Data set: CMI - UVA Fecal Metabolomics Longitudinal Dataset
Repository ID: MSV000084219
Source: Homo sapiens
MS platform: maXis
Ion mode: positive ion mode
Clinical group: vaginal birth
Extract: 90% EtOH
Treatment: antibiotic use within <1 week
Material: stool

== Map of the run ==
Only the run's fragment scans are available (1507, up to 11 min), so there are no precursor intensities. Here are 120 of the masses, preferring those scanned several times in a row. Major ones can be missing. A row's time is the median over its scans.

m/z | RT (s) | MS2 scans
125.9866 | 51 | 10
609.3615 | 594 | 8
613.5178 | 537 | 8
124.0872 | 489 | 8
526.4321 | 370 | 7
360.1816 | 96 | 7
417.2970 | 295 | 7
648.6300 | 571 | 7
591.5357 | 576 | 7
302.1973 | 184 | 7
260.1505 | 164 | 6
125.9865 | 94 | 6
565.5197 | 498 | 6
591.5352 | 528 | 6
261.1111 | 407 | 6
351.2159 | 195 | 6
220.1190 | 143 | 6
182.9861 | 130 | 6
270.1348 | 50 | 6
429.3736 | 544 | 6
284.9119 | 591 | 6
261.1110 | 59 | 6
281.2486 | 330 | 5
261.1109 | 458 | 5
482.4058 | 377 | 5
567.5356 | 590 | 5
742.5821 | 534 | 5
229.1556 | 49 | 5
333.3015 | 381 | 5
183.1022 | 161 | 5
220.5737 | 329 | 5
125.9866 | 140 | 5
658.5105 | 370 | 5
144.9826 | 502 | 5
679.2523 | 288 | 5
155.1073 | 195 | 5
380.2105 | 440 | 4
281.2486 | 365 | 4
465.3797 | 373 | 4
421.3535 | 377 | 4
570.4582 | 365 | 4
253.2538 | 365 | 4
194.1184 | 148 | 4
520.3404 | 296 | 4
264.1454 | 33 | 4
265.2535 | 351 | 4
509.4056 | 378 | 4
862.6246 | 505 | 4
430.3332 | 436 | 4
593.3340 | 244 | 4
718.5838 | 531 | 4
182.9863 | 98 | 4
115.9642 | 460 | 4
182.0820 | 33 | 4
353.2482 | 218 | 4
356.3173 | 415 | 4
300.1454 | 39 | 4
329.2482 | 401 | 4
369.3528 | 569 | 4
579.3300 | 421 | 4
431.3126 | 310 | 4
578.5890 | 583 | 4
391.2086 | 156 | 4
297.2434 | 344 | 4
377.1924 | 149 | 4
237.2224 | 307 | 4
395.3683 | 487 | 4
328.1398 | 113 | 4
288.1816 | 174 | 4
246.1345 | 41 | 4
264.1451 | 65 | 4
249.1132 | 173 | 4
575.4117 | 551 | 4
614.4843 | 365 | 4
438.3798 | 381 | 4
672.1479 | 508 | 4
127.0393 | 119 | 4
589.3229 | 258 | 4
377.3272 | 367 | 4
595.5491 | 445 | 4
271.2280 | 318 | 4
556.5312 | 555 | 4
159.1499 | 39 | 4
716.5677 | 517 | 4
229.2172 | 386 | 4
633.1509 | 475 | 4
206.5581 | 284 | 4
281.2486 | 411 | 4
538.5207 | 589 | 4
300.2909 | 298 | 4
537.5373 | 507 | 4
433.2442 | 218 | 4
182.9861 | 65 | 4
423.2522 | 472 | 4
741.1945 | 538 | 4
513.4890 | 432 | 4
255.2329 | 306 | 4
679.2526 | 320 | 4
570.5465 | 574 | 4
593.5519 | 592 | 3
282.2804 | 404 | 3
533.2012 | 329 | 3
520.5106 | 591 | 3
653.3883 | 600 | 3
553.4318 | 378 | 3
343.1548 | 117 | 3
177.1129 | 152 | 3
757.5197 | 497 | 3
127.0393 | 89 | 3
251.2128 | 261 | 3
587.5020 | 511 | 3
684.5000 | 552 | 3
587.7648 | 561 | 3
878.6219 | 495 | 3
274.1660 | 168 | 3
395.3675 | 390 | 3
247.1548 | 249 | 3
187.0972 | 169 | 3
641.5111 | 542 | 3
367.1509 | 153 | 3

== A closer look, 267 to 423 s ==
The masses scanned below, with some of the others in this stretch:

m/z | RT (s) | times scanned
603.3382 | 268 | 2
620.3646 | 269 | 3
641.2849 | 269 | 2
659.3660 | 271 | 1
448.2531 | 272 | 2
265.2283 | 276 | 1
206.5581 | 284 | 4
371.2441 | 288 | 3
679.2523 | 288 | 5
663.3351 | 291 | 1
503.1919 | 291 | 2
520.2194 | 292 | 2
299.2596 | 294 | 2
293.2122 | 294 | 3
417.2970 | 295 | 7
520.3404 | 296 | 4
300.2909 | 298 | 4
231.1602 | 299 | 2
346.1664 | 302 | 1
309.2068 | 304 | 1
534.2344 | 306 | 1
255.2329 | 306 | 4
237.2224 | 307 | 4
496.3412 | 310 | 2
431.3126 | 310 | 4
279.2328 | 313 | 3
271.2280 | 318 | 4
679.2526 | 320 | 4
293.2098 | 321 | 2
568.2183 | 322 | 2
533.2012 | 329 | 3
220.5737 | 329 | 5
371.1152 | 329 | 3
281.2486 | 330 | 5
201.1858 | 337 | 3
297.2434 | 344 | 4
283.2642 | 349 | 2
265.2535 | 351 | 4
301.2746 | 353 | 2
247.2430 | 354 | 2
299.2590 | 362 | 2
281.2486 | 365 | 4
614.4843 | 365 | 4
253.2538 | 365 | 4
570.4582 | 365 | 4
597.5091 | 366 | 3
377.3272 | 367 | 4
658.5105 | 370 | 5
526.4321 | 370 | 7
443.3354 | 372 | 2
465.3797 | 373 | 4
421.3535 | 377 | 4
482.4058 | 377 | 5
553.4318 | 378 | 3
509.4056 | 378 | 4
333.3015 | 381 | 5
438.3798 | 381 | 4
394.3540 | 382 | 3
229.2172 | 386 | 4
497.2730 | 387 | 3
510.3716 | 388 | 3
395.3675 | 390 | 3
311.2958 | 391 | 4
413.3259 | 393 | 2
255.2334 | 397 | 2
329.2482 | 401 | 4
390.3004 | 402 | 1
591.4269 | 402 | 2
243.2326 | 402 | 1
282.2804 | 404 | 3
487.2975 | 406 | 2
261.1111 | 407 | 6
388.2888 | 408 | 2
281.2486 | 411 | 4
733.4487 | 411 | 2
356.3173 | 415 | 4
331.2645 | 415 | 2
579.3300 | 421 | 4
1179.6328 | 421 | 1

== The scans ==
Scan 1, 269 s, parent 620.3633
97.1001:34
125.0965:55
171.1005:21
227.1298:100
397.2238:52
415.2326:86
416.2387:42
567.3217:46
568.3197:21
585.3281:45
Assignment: The ion is C30H54NO12+.

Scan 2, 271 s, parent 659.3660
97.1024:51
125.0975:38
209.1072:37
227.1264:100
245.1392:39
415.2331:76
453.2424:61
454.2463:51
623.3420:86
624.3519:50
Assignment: Ion formula probably C33H55O13+. This scan alone may not settle the call.

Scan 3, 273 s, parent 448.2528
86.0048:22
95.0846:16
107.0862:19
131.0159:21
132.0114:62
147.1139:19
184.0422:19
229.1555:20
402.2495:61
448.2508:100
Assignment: Ion formula probably C25H38NO4S+. This scan alone may not settle the call.

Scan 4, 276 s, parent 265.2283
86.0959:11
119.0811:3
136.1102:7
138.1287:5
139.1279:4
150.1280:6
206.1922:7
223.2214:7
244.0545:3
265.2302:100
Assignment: Fragments with one fitting formula: 150.1280 C10H16N+.

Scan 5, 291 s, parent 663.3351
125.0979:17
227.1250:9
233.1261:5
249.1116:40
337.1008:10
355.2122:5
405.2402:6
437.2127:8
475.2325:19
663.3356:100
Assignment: No annotation.

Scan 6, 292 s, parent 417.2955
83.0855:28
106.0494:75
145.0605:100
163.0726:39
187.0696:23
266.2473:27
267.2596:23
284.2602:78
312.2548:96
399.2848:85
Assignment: Ion formula probably C21H41N2O6+. This scan alone may not settle the call. Confidence 0.85.
Peak assignments:
  399.2848 = C21H39N2O5+ loss of H2O
  312.2548 = C18H34NO3+
  266.2473 = C17H32NO+
  145.0605 = C5H9N2O3+
  106.0494 = C3H8NO3+
  83.0855 = C6H11+

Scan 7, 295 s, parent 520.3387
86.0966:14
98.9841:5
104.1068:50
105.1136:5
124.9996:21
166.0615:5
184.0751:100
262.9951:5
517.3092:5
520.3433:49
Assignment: Likely formula C26H50NO7P ([M+H]+, ion C26H51NO7P+). Confidence 0.93. Class: Glycerophospholipids.
Peak assignments:
  520.3433 = precursor
  184.0751 = C12H10NO+
  124.9996 = C2H6O4P+
  104.1068 = C5H14NO+
  98.9841 = H4O4P+
  86.0966 = C5H12N+

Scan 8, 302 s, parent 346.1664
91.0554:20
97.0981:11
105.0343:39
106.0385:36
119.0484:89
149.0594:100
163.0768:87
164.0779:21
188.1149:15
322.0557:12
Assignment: The ion is C19H24NO5+. Confidence 0.97.
Peak assignments:
  149.0594 = C9H9O2+
  119.0484 = C8H7O+
  105.0343 = C7H5O+

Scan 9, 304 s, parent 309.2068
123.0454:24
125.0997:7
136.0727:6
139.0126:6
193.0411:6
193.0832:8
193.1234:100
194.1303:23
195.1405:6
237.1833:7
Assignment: The ion is C18H29O4+. Confidence 0.95.
Peak assignments:
  194.1303 = C12H18O2+•
  193.1234 = C12H17O2+

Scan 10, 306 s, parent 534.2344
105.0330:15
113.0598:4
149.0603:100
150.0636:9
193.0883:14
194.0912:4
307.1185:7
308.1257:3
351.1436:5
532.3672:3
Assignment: Likely formula C27H32O10 ([M+NH4]+, ion C27H36NO10+). Confidence 0.96. Class: Benzene and substituted derivatives.
Peak assignments:
  351.1436 = C18H23O7+
  307.1185 = C16H19O6+
  193.0883 = C14H11N+•
  149.0603 = C9H9O2+
  105.0330 = C7H5O+
Ranked candidates for C27H32O10 [M+NH4]+:
  O=C(CCCC(=O)OCCOCCOC(=O)c1ccccc1)OCCOCCOC(=O)c1ccccc1 (in silico) (0.20)
  other (0.80)

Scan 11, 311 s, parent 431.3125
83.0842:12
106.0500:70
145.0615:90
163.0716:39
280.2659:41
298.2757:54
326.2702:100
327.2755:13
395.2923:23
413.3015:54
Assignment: Likely formula C22H42N2O6 ([M+H]+, ion C22H43N2O6+). Confidence 0.98. Class: Carboxylic acids and derivatives.
Peak assignments:
  413.3015 = C22H41N2O5+ loss of H2O
  395.2923 = C22H39N2O4+ loss of 2 H2O
  326.2702 = C19H36NO3+
  298.2757 = C18H36NO2+
  163.0716 = C5H11N2O4+
  145.0615 = C5H9N2O3+
  106.0500 = C3H8NO3+
Ranked candidates for C22H42N2O6 [M+H]+:
  N-3-hydroxy-13-methyl-hexadecanoyl glycyl-serine, CC(C)CCCCCCCCCCCC(O)CC(=O)NCC(=O)NC(CO)C(=O)O (0.46)
  CCCCCCCCCCCCCCC(O)CC(=O)NCC(=O)NC(CO)C(=O)O (in silico) (0.04)
  other (0.50)

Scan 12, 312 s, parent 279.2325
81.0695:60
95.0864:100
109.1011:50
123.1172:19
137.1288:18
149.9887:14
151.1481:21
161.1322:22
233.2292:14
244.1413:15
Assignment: The ion is C18H31O2+. Confidence 1.00.
Peak assignments:
  161.1322 = C12H17+
  151.1481 = C11H19+
  123.1172 = C9H15+
  109.1011 = C8H13+
  95.0864 = C7H11+
  81.0695 = C6H9+

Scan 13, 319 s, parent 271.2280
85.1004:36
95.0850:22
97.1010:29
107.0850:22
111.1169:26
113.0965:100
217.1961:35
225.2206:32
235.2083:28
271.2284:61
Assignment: Likely formula C16H30O3 ([M+H]+, ion C16H31O3+). Confidence 0.95.
Peak assignments:
  271.2284 = precursor
  217.1961 = C16H25+ loss of 3 H2O
  113.0965 = C7H13O+
  111.1169 = C8H15+
  107.0850 = C8H11+
  97.1010 = C7H13+
  95.0850 = C7H11+
  85.1004 = C6H13+
Ranked candidates for C16H30O3 [M+H]+:
  10-keto palmitic acid, CCCCCCC(=O)CCCCCCCCC(=O)O (0.27)
  other (0.73)

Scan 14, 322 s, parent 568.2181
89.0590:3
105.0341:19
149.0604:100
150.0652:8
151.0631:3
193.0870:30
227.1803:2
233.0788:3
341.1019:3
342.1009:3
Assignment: Likely formula C30H30O10 ([M+NH4]+, ion C30H34NO10+). Confidence 0.97.
Peak assignments:
  193.0870 = C11H13O3+
  149.0604 = C9H9O2+
  105.0341 = C7H5O+
Ranked candidates for C30H30O10 [M+NH4]+:
  O=C(OCCOCCOC(=O)c1ccccc1C(=O)OCCOCCOC(=O)c1ccccc1)c1ccccc1 (in silico) (0.19)
  other (0.81)

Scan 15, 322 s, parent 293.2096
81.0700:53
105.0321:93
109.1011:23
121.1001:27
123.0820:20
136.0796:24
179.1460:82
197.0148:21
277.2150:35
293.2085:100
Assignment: Elutes with scan 13, and together they fit one molecule, C16H30O3, as [M+H]+ there and [M+Na]+ here. That would make the ion C16H30NaO3+.

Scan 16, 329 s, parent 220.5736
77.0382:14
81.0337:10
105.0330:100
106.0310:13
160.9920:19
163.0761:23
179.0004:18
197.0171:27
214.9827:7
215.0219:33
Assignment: Unknown.

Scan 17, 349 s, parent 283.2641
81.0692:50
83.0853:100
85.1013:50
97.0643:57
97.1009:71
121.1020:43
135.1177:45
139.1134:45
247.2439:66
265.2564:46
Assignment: The ion is C18H35O2+. Confidence 1.00.
Peak assignments:
  135.1177 = C10H15+
  121.1020 = C9H13+
  97.1009 = C7H13+
  97.0643 = C6H9O+
  85.1013 = C6H13+
  83.0853 = C6H11+
  81.0692 = C6H9+

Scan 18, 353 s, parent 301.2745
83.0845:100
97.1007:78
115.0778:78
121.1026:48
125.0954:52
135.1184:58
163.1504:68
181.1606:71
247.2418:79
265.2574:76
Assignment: The ion is C18H37O3+. This ion alone may not settle the call.

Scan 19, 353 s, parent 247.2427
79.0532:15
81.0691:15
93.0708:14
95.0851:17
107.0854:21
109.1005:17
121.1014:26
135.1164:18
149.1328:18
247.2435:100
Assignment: The ion is C18H31+. Confidence 1.00.
Peak assignments:
  247.2435 = precursor
  149.1328 = C11H17+ loss of C7H14
  135.1164 = C10H15+
  121.1014 = C9H13+
  109.1005 = C8H13+
  107.0854 = C8H11+
  95.0851 = C7H11+
  93.0708 = C7H9+
  81.0691 = C6H9+

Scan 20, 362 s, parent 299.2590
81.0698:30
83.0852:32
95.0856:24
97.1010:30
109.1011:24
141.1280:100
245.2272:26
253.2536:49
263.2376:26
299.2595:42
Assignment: The ion is C18H35O3+. Confidence 1.00. Class: Fatty Acyls.
Peak assignments:
  299.2595 = precursor
  263.2376 = C18H31O+ loss of 2 H2O
  253.2536 = C17H33O+ loss of CH2O2
  245.2272 = C18H29+ loss of 3 H2O
  141.1280 = C9H17O+
  109.1011 = C8H13+
  97.1010 = C7H13+
  95.0856 = C7H11+
  83.0852 = C6H11+
  81.0698 = C6H9+

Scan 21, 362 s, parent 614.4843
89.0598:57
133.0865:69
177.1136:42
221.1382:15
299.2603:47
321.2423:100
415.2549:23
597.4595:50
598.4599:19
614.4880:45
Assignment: The ion is C31H68NO10+. Confidence 0.96. Class: Organooxygen compounds.
Peak assignments:
  614.4880 = precursor
  597.4595 = C31H65O10+ loss of NH3
  415.2549 = C18H39O10+
  321.2423 = C20H33O3+
  299.2603 = C21H33N+•
  221.1382 = C10H21O5+
  133.0865 = C6H13O3+
  89.0598 = C4H9O2+

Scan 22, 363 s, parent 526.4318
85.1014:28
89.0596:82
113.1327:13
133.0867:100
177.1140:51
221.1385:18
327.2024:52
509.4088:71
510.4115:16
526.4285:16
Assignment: Likely formula C27H56O8 ([M+NH4]+, ion C27H60NO8+). Confidence 0.89.
Peak assignments:
  526.4285 = precursor
  327.2024 = C14H31O8+
  113.1327 = C8H17+
  85.1014 = C6H13+
Ranked candidates for C27H56O8 [M+NH4]+:
  CCCCCCCCCCCCCOCCOCCOCCOCCOCCOCCOCCO (0.23)
  CC(C)CCCCCCCCCCOCCOCCOCCOCCOCCOCCOCCO (0.16)
  other (0.61)

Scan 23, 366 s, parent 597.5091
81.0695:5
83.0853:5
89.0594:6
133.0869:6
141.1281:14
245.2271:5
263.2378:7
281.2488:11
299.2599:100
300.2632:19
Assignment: The ion is C36H69O6+.

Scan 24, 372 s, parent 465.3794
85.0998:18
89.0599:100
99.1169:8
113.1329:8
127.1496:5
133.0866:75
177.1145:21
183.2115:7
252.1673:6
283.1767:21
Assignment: Likely formula C25H52O7 ([M+H]+, ion C25H53O7+). Confidence 0.98. Class: Organooxygen compounds.
Peak assignments:
  183.2115 = C13H27+
  113.1329 = C8H17+
  99.1169 = C7H15+

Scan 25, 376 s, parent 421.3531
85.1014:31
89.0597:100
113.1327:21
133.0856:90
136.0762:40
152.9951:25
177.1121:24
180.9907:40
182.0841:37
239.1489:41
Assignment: Likely formula C23H48O6 ([M+H]+, ion C23H49O6+). Confidence 0.82. Class: Organooxygen compounds.
Peak assignments:
  239.1489 = C10H23O6+
  113.1327 = C8H17+
  85.1014 = C6H13+
Ranked candidates for C23H48O6 [M+H]+:
  2-[2-[2-[2-(2-tridecoxyethoxy)ethoxy]ethoxy]ethoxy]ethanol, CCCCCCCCCCCCCOCCOCCOCCOCCOCCO (0.39)
  CCC(CCCCCCOCCOCCOCCOCCOCCO)CC(C)C (0.03)
  other (0.58)

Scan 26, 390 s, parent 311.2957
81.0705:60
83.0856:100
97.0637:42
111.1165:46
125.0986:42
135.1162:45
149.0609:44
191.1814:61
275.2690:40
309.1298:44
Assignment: The ion is C20H39O2+.

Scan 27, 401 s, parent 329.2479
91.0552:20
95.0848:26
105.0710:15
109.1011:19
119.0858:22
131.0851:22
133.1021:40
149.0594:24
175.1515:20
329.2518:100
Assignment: Fragments with one fitting formula: 131.0851 C10H11+, 119.0858 C9H11+, 109.1011 C8H13+.

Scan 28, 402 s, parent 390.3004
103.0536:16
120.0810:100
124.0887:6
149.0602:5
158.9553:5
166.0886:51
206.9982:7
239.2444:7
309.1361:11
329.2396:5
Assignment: Likely formula C24H39NO3 ([M+H]+, ion C24H40NO3+). Confidence 0.76.
Peak assignments:
  149.0602 = C9H9O2+
  120.0810 = C8H10N+
  103.0536 = C8H7+
Ranked candidates for C24H39NO3 [M+H]+:
  Phe-C15:0, CCCCCCCCCCCCCCC(=O)NC(Cc1ccccc1)C(=O)O (0.18)
  other (0.82)

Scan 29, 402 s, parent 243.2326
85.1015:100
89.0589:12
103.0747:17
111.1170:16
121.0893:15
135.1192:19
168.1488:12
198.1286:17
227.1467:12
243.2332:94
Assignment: Likely formula C15H30O2 ([M+H]+, ion C15H31O2+). Confidence 0.92. Class: Fatty Acyls.
Peak assignments:
  243.2332 = precursor
  111.1170 = C8H15+
  103.0747 = C5H11O2+
  85.1015 = C6H13+

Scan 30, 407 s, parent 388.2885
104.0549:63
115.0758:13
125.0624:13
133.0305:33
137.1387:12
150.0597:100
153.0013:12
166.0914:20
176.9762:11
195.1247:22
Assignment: Ion formula probably C21H42NO3S+.

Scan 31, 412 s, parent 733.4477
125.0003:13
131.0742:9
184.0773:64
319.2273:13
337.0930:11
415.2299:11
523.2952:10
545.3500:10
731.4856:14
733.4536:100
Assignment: Unknown.

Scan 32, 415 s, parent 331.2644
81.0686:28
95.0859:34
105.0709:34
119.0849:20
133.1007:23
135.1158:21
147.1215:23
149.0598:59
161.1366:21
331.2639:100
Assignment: Fragments with one fitting formula: 95.0859 C7H11+.

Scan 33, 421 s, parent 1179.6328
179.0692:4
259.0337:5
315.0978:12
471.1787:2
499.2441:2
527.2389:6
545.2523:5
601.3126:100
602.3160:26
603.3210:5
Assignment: Ion formula probably C56H102NaO20P2+. This ion alone may not settle the call. Much of the strong signal is not assigned to this ion.

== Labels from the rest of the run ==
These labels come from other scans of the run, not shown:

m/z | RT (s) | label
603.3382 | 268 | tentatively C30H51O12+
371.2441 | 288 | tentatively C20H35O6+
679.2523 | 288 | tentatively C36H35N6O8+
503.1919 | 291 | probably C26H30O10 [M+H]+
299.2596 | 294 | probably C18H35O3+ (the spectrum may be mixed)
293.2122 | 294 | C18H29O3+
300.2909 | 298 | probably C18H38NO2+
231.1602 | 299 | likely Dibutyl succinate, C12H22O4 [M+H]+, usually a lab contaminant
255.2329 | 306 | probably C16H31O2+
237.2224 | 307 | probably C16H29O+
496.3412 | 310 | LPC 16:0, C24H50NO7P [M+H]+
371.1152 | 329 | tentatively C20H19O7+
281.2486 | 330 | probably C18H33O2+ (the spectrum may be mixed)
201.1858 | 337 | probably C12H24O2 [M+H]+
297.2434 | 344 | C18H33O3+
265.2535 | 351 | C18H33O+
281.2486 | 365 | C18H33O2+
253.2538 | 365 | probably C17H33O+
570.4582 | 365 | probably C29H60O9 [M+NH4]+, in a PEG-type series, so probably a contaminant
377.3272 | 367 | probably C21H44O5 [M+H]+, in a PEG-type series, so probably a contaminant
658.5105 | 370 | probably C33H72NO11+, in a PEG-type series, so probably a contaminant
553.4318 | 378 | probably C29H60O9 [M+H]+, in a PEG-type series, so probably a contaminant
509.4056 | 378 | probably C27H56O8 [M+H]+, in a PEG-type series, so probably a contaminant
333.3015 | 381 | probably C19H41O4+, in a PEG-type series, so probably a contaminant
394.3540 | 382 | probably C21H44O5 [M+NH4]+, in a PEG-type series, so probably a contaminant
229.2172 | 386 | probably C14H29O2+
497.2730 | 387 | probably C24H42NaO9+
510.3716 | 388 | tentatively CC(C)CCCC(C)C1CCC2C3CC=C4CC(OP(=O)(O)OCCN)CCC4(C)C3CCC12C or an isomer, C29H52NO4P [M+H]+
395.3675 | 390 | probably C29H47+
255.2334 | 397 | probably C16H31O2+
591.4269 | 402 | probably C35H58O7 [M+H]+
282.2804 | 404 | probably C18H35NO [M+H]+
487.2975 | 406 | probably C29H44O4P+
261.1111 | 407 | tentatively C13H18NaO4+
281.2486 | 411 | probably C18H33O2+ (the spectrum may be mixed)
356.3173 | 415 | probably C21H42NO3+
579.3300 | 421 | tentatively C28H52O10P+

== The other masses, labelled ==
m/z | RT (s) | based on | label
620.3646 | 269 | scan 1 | probably C30H54NO12+
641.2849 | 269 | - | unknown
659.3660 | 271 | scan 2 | tentatively C33H55O13+
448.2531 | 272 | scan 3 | tentatively C25H38NO4S+
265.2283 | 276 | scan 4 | unknown
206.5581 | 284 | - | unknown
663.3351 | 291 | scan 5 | unknown
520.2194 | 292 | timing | probably [M+NH4]+ of the molecule that gives 503.1919 (C26H30O10)
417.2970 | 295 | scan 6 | tentatively C21H41N2O6+
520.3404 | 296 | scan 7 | probably C26H50NO7P [M+H]+
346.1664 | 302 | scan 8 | C19H24NO5+
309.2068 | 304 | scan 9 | C18H29O4+
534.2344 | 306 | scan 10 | probably C27H32O10 [M+NH4]+
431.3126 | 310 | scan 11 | probably C22H42N2O6 [M+H]+
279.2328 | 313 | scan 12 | C18H31O2+
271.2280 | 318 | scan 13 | probably C16H30O3 [M+H]+
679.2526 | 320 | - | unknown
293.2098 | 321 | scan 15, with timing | probably [M+Na]+ of the molecule that gives 271.2280 (C16H30O3)
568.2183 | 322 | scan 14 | probably C30H30O10 [M+NH4]+
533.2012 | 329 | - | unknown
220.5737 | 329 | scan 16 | unknown
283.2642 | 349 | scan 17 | C18H35O2+
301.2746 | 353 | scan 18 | probably C18H37O3+
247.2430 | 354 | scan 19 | C18H31+
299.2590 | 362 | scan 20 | C18H35O3+
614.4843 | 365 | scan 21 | C31H68NO10+, in a PEG-type series, so probably a contaminant
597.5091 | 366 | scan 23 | probably C36H69O6+
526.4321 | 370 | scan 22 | probably C27H56O8 [M+NH4]+, in a PEG-type series, so probably a contaminant
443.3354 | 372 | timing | probably [M+Na]+ of the molecule that gives 421.3535 (C23H48O6), in a PEG-type series, so probably a contaminant
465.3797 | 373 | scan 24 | probably C25H52O7 [M+H]+, in a PEG-type series, so probably a contaminant
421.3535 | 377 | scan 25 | probably C23H48O6 [M+H]+, in a PEG-type series, so probably a contaminant
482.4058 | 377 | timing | probably [M+NH4]+ of the molecule that gives 465.3797 (C25H52O7), in a PEG-type series, so probably a contaminant
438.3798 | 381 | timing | probably [M+NH4]+ of the molecule that gives 421.3535 (C23H48O6), in a PEG-type series, so probably a contaminant
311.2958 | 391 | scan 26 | probably C20H39O2+
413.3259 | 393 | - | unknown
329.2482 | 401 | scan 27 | unknown
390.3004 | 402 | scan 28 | probably C24H39NO3 [M+H]+
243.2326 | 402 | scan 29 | probably C15H30O2 [M+H]+
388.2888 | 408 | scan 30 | tentatively C21H42NO3S+
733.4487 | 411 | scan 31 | unknown
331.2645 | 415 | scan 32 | unknown
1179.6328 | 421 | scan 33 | tentatively C56H102NaO20P2+ (the spectrum may be mixed)

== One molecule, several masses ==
- At 291 s, 2 masses probably come from one molecule, C26H30O10: 503.1919 [M+H]+ and 520.2194 [M+NH4]+.
- At 318 s, 2 masses probably come from one molecule, C16H30O3: 271.2280 [M+H]+ and 293.2098 [M+Na]+.
- At 373 s, 2 masses probably come from one molecule, C25H52O7, in a PEG-type series, so probably a contaminant: 465.3797 [M+H]+ and 482.4058 [M+NH4]+.
- At 377 s, 3 masses probably come from one molecule, C23H48O6, in a PEG-type series, so probably a contaminant: 421.3535 [M+H]+, 443.3354 [M+Na]+ and 438.3798 [M+NH4]+.